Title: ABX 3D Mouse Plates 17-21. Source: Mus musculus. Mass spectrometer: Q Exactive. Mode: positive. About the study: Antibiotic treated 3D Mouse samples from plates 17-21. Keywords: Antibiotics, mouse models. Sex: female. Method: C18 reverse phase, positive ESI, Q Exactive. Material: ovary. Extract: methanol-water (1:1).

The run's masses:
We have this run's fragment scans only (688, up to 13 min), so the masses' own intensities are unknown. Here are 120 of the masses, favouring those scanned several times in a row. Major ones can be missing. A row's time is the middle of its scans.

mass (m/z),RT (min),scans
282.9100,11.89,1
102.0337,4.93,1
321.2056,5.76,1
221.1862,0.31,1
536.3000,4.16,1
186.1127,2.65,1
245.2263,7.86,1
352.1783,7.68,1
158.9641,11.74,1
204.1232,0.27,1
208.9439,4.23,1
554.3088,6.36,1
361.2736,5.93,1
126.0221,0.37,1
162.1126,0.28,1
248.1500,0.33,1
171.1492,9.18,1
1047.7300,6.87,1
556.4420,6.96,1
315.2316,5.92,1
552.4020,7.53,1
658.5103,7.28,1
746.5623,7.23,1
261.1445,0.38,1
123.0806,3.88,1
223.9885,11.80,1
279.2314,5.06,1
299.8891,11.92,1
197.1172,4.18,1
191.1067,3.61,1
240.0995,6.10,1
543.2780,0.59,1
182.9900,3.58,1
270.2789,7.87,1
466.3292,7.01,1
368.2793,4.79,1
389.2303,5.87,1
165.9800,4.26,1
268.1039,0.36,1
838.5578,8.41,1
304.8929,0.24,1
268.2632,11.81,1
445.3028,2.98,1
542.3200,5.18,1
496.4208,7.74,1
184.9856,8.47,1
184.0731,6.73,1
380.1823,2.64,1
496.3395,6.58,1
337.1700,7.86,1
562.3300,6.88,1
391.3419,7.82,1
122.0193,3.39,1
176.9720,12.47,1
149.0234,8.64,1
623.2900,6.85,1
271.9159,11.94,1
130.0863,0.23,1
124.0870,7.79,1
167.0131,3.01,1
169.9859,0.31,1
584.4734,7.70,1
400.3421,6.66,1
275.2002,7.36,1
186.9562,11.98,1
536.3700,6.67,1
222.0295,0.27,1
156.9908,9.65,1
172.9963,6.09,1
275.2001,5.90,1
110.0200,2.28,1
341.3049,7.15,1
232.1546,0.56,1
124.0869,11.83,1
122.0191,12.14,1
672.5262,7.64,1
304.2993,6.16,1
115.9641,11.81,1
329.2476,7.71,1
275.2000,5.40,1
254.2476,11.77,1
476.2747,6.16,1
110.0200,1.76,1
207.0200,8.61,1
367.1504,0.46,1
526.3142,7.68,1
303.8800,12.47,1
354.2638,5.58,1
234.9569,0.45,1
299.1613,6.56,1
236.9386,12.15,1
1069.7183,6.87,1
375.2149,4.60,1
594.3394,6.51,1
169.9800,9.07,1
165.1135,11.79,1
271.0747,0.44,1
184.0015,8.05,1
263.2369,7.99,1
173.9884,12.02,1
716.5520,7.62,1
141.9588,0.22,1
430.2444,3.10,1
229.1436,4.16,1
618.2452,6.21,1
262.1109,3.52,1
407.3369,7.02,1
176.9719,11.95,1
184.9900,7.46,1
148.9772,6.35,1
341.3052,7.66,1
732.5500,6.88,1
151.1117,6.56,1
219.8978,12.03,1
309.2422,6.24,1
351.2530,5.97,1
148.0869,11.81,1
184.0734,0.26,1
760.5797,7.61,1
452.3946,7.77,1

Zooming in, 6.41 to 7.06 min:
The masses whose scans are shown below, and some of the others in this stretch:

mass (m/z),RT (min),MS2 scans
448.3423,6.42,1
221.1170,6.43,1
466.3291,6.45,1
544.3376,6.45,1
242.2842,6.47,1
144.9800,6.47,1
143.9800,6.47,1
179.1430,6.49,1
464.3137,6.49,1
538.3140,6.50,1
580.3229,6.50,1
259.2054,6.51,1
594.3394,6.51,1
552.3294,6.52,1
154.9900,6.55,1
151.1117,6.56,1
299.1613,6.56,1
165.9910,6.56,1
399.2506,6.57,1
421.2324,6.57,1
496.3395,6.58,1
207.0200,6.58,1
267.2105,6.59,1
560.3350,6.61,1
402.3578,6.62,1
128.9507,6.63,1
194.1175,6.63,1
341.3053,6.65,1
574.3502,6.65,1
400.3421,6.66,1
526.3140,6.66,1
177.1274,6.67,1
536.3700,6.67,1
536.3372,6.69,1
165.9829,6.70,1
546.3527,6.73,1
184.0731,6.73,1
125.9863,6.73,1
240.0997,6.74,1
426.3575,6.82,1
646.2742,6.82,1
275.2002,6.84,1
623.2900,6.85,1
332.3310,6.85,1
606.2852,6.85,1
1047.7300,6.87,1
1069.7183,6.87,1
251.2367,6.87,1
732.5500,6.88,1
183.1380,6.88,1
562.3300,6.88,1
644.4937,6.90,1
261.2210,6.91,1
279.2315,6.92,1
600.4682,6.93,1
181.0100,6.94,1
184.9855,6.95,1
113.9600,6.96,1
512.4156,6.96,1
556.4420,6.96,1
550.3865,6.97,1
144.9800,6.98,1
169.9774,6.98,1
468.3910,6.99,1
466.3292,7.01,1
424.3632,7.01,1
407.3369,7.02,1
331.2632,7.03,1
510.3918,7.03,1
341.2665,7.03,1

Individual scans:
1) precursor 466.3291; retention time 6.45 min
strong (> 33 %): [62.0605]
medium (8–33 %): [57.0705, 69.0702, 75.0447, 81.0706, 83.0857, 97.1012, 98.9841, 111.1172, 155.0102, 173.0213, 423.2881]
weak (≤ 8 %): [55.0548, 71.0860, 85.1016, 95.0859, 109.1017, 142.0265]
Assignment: Fragment formulas: 98.9841 H4O4P+, 62.0605 C2H8NO+. Likely formula C23H48NO6P ([M+H]+, ion C23H49NO6P+). Confidence 0.99. Likely class: Glycerophospholipids.

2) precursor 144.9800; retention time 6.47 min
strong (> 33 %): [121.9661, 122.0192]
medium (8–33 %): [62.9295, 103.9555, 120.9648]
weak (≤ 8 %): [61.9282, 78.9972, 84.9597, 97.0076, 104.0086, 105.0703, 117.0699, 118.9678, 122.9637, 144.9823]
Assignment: Reads as inorganic or metal-containing ion. Confidence 0.80.

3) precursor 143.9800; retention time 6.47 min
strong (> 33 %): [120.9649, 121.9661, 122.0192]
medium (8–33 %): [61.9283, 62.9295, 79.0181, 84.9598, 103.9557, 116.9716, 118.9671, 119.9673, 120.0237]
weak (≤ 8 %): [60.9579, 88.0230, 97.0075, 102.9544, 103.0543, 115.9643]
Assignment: Reads as inorganic or metal-containing ion. Confidence 0.80.

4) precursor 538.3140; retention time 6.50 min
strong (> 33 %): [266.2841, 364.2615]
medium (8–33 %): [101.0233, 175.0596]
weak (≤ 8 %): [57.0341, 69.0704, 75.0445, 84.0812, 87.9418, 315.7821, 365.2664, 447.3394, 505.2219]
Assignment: Assigned product ions: 364.2615 C18H39NO4P+, 266.2841 C18H36N+, 175.0596 C7H11O5+, 101.0233 C4H5O3+. A weak lead: PE O-20:2;O2, C25H48NO9P, [M+H]+. Confidence 0.75.

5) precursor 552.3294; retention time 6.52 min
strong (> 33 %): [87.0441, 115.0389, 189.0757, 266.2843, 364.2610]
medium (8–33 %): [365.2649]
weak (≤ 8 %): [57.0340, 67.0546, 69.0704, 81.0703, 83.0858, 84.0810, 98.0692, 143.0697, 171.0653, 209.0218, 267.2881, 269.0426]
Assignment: Fragment formulas: 364.2610 C18H39NO4P+, 266.2843 C18H36N+, 189.0757 C8H13O5+, 115.0389 C5H7O3+. Ion formula probably C26H51NO9P+. Confidence 0.58.

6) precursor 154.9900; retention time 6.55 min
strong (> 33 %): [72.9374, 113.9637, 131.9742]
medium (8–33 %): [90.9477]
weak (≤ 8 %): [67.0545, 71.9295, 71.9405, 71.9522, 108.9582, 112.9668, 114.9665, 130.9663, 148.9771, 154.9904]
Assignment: Reads as inorganic or metal-containing ion. Confidence 0.80.

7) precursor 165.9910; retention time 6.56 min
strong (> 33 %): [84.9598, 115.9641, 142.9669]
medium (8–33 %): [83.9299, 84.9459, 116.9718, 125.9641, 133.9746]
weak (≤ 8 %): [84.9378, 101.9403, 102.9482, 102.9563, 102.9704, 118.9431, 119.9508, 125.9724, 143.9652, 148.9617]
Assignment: Reads as inorganic or metal-containing ion. Confidence 0.80.

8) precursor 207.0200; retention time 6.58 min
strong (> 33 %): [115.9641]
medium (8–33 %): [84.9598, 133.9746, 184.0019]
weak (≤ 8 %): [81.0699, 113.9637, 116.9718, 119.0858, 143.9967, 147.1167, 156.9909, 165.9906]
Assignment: Reads as inorganic or metal-containing ion. A better scan would help confirm this. Confidence 0.78.

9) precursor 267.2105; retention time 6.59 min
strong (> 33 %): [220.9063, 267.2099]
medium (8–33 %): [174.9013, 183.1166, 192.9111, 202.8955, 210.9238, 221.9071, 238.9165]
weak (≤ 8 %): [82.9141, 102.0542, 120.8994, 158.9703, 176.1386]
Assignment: Ion formula C20H27+; adduct and structure open. A better scan would help confirm this. Much of the strong signal is not assigned to this ion.

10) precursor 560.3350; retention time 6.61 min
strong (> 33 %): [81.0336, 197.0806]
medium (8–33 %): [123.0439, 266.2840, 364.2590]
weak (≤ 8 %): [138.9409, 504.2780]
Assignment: Ion formula probably C28H51NO8P+. Another ion of the same compound would help confirm this. Confidence 0.55.

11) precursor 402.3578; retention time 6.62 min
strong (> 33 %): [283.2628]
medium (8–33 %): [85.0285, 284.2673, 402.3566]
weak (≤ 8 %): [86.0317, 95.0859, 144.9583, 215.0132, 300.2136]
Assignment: Assigned product ions: 283.2628 C18H35O2+, 85.0285 C4H5O2+. Ion formula probably C23H48NO4+. Confidence 0.63.

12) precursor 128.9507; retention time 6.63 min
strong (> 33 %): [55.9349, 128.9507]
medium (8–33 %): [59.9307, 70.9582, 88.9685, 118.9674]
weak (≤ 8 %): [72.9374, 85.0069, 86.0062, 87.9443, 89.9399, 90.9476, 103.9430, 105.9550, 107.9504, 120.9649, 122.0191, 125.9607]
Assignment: Reads as inorganic or metal-containing ion. Confidence 0.80.

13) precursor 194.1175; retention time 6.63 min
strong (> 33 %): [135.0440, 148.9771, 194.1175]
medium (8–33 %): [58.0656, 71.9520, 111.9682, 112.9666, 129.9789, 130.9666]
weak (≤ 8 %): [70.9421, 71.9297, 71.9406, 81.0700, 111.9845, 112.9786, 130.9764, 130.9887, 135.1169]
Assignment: Losses from the precursor: C3H9N to 135.0440. Fragment formulas: 135.1169 C10H15+, 135.0440 C8H7O2+, 81.0700 C6H9+, 58.0656 C3H8N+. [M]+ of C11H16NO2; best candidate, uncertain: (4-carboxyphenyl)methyl-trimethylazanium, C[N+](C)(C)Cc1ccc(C(=O)O)cc1.

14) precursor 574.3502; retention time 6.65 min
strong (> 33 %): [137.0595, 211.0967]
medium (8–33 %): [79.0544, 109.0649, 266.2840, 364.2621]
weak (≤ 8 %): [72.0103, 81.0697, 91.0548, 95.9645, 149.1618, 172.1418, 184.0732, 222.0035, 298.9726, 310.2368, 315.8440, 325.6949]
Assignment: Formula candidates: C29H53NO8P+ 0.71. If right, neutral C29H52NO8P, [M+H]+. Under C29H53NO8P+: fragment formulas: 364.2621 C18H39NO4P+, 211.0967 C11H15O4+, 137.0595 C8H9O2+, 79.0544 C6H7+.

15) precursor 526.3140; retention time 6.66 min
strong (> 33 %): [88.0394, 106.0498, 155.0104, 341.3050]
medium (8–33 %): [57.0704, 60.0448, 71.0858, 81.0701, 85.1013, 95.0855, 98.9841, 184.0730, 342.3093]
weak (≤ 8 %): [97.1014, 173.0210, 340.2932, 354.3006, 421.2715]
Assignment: A weak lead: LPS 18:0, C24H48NO9P, [M+H]+. Confidence 0.91.

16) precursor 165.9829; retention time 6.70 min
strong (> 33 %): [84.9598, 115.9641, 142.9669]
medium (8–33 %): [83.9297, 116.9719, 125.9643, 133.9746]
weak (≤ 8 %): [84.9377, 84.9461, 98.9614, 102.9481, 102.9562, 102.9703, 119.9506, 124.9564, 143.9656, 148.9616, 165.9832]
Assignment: Reads as inorganic or metal-containing ion. Confidence 0.80.

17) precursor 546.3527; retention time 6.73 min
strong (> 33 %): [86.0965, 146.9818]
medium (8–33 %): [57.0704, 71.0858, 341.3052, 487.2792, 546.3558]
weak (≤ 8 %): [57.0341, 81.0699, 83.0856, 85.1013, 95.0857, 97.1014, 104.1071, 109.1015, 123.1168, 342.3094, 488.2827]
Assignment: Losses from the precursor: C3H9N to 487.2792. Likely formula C26H54NO7P ([M+Na]+, ion C26H54NNaO7P+). Confidence 1.00.

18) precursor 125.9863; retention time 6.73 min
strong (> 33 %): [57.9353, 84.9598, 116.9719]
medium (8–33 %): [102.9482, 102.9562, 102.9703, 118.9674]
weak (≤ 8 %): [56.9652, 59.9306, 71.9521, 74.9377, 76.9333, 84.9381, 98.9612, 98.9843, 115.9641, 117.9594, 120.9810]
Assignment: Reads as inorganic or metal-containing ion. Confidence 0.80.

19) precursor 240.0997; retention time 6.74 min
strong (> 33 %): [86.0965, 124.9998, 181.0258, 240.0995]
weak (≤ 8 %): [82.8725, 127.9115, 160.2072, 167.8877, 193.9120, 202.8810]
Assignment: Losses from the precursor: C3H9N to 181.0258. Fragments: 181.0258 C5H10O5P+, 124.9998 C2H6O4P+, 86.0965 C5H12N+. [M]+ of C8H19NO5P; a weak lead is C[N+](C)(C)CCOP(=O)(O)OCCC=O or something close to it. Confidence 0.50.

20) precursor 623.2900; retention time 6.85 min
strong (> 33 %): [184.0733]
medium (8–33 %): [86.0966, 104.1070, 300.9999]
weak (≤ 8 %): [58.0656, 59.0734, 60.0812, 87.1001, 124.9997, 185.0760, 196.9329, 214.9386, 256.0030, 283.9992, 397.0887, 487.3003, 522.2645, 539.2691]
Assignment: Low-mass fragments fit 104.1070 C5H14NO+, 86.0966 C5H12N+, 58.0656 C3H8N+. Commonly read as 104.1070 (choline), though other structures fit.

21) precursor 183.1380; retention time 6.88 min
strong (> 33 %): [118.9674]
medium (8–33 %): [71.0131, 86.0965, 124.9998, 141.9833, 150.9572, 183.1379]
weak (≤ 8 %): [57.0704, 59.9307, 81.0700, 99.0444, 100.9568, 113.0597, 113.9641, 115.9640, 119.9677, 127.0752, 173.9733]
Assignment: Low-mass fragments fit 113.0597 C6H9O2+, 71.0131 C3H3O2+.

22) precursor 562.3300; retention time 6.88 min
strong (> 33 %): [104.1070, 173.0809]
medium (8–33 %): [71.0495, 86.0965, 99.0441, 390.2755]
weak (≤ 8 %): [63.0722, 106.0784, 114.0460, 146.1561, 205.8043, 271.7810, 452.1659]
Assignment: A weak lead: LPC 18:0, C26H54NO7P, [M+K]+. A better scan would help confirm this. Confidence 0.58.

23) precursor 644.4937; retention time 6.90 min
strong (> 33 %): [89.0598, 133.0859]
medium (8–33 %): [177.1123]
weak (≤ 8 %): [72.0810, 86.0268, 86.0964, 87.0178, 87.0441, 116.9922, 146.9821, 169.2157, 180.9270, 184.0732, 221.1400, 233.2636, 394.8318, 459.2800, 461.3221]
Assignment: Likely formula C32H66O11 ([M+NH4]+, ion C32H70NO11+). Confidence 0.88. Likely class: Organooxygen compounds.
Possible structures for C32H66O11 [M+NH4]+ (probability): CCCCCCCCCCCCOCCOCCOCCOCCOCCOCCOCCOCCOCCOCCO: 0.37; CC(C)CC(C)CC(CC(C)C)OCCOCCOCCOCCOCCOCCOCCOCCOCCOCCO: 0.06; CCCCCCCCCCC(C)OCCOCCOCCOCCOCCOCCOCCOCCOCCOCCO (in silico): 0.04; none of these: 0.53

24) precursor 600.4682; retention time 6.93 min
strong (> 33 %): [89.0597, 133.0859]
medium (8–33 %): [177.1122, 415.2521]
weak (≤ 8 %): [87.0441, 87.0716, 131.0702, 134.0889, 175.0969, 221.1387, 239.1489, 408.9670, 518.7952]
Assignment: Fragment formulas: 177.1122 C8H17O4+, 133.0859 C6H13O3+, 89.0597 C4H9O2+. [M+NH4]+ of C30H62O10; probably Polidocanol, CCCCCCCCCCCCOCCOCCOCCOCCOCCOCCOCCOCCOCCO or a near isomer. Confidence 0.86. Likely class: Organooxygen compounds.

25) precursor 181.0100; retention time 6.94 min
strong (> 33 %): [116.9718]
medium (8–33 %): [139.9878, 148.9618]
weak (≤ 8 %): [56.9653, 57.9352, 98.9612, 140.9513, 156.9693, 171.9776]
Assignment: Reads as inorganic or metal-containing ion. Confidence 0.80.

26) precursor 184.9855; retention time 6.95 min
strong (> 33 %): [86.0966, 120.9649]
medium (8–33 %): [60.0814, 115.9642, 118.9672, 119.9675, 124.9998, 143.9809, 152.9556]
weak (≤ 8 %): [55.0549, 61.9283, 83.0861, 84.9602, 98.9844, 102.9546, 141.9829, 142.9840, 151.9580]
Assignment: Reads as inorganic or metal-containing ion. Confidence 0.80.

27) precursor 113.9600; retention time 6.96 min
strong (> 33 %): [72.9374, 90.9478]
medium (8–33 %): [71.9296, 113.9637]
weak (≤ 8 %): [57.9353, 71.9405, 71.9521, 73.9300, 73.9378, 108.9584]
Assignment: Reads as inorganic or metal-containing ion. Confidence 0.80.

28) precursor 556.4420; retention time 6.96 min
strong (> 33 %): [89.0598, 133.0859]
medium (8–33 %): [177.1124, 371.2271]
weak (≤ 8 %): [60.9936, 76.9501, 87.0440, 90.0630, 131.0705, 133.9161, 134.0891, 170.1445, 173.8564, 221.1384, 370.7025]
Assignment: [M+NH4]+ of C28H58O9; probably Octaethylene glycol monododecyl ether, CCCCCCCCCCCCOCCOCCOCCOCCOCCOCCOCCOCCO or a near isomer. Confidence 0.74.

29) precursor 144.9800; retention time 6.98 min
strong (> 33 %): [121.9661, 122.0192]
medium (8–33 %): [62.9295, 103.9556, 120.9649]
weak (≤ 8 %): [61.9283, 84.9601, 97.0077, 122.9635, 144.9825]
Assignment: Reads as inorganic or metal-containing ion. Confidence 0.80.

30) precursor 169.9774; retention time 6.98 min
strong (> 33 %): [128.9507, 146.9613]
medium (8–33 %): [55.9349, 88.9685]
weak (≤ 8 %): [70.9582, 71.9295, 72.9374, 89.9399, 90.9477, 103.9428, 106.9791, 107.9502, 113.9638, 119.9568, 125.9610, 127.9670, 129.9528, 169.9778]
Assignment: Reads as inorganic or metal-containing ion. Confidence 0.80.

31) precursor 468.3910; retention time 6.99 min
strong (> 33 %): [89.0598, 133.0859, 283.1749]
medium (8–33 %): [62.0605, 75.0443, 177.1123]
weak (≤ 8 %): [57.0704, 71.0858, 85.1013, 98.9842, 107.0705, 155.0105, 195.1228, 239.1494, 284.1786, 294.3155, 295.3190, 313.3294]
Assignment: Peaks explained: 283.1749 C12H27O7+, 75.0443 C3H7O2+. Likely formula C24H50O7 ([M+NH4]+, ion C24H54NO7+). Confidence 0.89.
Possible structures for C24H50O7 [M+NH4]+ (probability): Hexaethylene glycol monododecyl ether, CCCCCCCCCCCCOCCOCCOCCOCCOCCOCCO: 0.15; CCCCCCCCCCC(C)OCCOCCOCCOCCOCCOCCO (in silico): 0.05; CCCCCCCC(CCCC)OCCOCCOCCOCCOCCOCCO: 0.04; none of these: 0.76

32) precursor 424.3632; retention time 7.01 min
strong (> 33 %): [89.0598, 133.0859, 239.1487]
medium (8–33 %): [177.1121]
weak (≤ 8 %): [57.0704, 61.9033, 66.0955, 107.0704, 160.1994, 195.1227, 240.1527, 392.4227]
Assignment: [M+NH4]+ of C22H46O6; probably Laureth-5, CCCCCCCCCCCCOCCOCCOCCOCCOCCO or a near isomer. Confidence 0.78.
Possible structures for C22H46O6 [M+NH4]+ (probability): Laureth-5, CCCCCCCCCCCCOCCOCCOCCOCCOCCO: 0.49; CCCCCCCCCCC(C)OCCOCCOCCOCCOCCO: 0.17; CCCCCCCCCC(CC)OCCOCCOCCOCCOCCO: 0.09; CCCCCCCC(CCCC)OCCOCCOCCOCCOCCO: 0.04; none of these: 0.21

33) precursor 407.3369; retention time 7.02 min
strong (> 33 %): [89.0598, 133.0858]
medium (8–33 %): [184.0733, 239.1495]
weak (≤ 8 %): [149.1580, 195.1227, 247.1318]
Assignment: Appears at about the same time as scan 32, and the two masses fit one molecule, C22H46O6, as [M+NH4]+ there and [M+H]+ here. [M+H]+ of C22H46O6; probably Laureth-5, CCCCCCCCCCCCOCCOCCOCCOCCOCCO or a near isomer. Confidence 0.73.

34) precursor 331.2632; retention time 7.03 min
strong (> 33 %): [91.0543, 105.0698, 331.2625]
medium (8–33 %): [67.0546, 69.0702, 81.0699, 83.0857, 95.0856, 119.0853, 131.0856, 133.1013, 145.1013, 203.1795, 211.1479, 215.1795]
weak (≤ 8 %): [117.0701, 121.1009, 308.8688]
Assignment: Fragments: 105.0698 C8H9+, 91.0543 C7H7+. Likely formula C22H34O2 ([M+H]+, ion C22H35O2+). Confidence 0.78. Likely class: Fatty Acyls.

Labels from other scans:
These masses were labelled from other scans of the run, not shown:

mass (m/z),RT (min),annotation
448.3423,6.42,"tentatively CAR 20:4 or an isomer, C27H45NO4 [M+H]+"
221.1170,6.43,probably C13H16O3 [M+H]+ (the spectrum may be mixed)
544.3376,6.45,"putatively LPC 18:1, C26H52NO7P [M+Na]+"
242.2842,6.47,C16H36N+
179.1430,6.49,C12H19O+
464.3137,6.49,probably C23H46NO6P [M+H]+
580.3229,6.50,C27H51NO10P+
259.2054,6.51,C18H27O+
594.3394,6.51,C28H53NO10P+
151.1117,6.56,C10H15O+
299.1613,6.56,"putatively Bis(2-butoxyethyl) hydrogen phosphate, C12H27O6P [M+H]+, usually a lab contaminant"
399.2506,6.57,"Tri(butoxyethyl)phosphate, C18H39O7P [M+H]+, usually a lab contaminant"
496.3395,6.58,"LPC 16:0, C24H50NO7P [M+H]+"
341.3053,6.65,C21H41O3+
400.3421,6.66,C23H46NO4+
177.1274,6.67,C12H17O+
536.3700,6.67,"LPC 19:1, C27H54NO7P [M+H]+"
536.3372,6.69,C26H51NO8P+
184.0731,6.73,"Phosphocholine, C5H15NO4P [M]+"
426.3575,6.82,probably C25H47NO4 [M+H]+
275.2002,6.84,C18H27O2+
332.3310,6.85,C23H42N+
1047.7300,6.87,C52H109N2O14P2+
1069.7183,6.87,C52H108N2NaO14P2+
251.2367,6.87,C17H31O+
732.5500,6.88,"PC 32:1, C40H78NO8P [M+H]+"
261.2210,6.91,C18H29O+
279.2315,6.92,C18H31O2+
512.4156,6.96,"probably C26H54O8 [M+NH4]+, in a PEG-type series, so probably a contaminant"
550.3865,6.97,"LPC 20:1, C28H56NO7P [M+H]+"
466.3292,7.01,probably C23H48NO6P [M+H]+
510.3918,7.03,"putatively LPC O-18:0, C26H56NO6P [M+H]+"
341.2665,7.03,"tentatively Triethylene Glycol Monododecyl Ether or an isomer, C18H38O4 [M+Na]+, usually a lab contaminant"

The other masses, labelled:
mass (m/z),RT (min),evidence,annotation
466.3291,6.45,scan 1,probably C23H48NO6P [M+H]+
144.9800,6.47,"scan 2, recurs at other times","probably an inorganic or metal-containing ion (perhaps background, or a peak's tail)"
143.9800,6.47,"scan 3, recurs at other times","probably an inorganic or metal-containing ion (perhaps background, or a peak's tail)"
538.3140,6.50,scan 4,"tentatively PE O-20:2;O2, C25H48NO9P [M+H]+"
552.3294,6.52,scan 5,tentatively C26H51NO9P+
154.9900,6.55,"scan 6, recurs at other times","probably an inorganic or metal-containing ion (perhaps background, or a peak's tail)"
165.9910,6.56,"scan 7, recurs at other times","probably an inorganic or metal-containing ion (perhaps background, or a peak's tail)"
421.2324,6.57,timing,"probably [M+Na]+ of the molecule that gives 399.2506 (Tri(butoxyethyl)phosphate), usually a lab contaminant"
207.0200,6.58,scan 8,probably an inorganic or metal-containing ion
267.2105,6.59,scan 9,probably C20H27+ (the spectrum may be mixed)
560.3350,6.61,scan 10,tentatively C28H51NO8P+
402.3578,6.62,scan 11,tentatively C23H48NO4+
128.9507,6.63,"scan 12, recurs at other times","probably an inorganic or metal-containing ion (perhaps background, or a peak's tail)"
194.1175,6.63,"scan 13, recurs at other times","tentatively (4-carboxyphenyl)methyl-trimethylazanium, C11H16NO2 [M]+, usually a lab contaminant (perhaps background, or a peak's tail)"
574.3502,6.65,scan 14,unlabelled
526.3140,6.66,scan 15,"tentatively LPS 18:0, C24H48NO9P [M+H]+"
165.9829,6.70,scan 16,probably an inorganic or metal-containing ion
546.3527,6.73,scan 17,probably C26H54NO7P [M+Na]+
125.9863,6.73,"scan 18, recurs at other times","probably an inorganic or metal-containing ion (perhaps background, or a peak's tail)"
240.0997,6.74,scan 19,"tentatively C[N+](C)(C)CCOP(=O)(O)OCCC=O or an isomer, C8H19NO5P [M]+"
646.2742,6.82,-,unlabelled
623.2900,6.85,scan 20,unlabelled
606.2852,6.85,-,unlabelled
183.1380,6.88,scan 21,unlabelled
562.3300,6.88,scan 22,"tentatively LPC 18:0, C26H54NO7P [M+K]+"
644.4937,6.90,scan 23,"probably C32H66O11 [M+NH4]+, in a PEG-type series, so probably a contaminant"
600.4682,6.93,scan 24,"likely Polidocanol or an isomer, C30H62O10 [M+NH4]+, usually a lab contaminant"
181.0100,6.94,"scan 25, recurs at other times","probably an inorganic or metal-containing ion (perhaps background, or a peak's tail)"
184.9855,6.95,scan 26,probably an inorganic or metal-containing ion
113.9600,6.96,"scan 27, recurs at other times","probably an inorganic or metal-containing ion (perhaps background, or a peak's tail)"
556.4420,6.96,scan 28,"likely Octaethylene glycol monododecyl ether or an isomer, C28H58O9 [M+NH4]+, usually a lab contaminant"
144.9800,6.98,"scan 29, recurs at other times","probably an inorganic or metal-containing ion (perhaps background, or a peak's tail)"
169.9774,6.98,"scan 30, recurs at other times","probably an inorganic or metal-containing ion (perhaps background, or a peak's tail)"
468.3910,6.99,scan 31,"probably C24H50O7 [M+NH4]+, in a PEG-type series, so probably a contaminant"
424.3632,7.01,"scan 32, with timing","probably [M+NH4]+ of the molecule that gives 407.3369 (likely Laureth-5 or an isomer), usually a lab contaminant"
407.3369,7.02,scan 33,"likely Laureth-5 or an isomer, C22H46O6 [M+H]+, usually a lab contaminant"
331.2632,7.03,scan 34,probably C22H34O2 [M+H]+

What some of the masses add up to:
- At 6.57 min, 2 masses probably come from one molecule, Tri(butoxyethyl)phosphate (C18H39O7P), usually a lab contaminant: 399.2506 [M+H]+ and 421.2324 [M+Na]+.
- At 7.02 min, 2 masses probably come from one molecule, likely Laureth-5 or an isomer (C22H46O6), usually a lab contaminant: 407.3369 [M+H]+ and 424.3632 [M+NH4]+.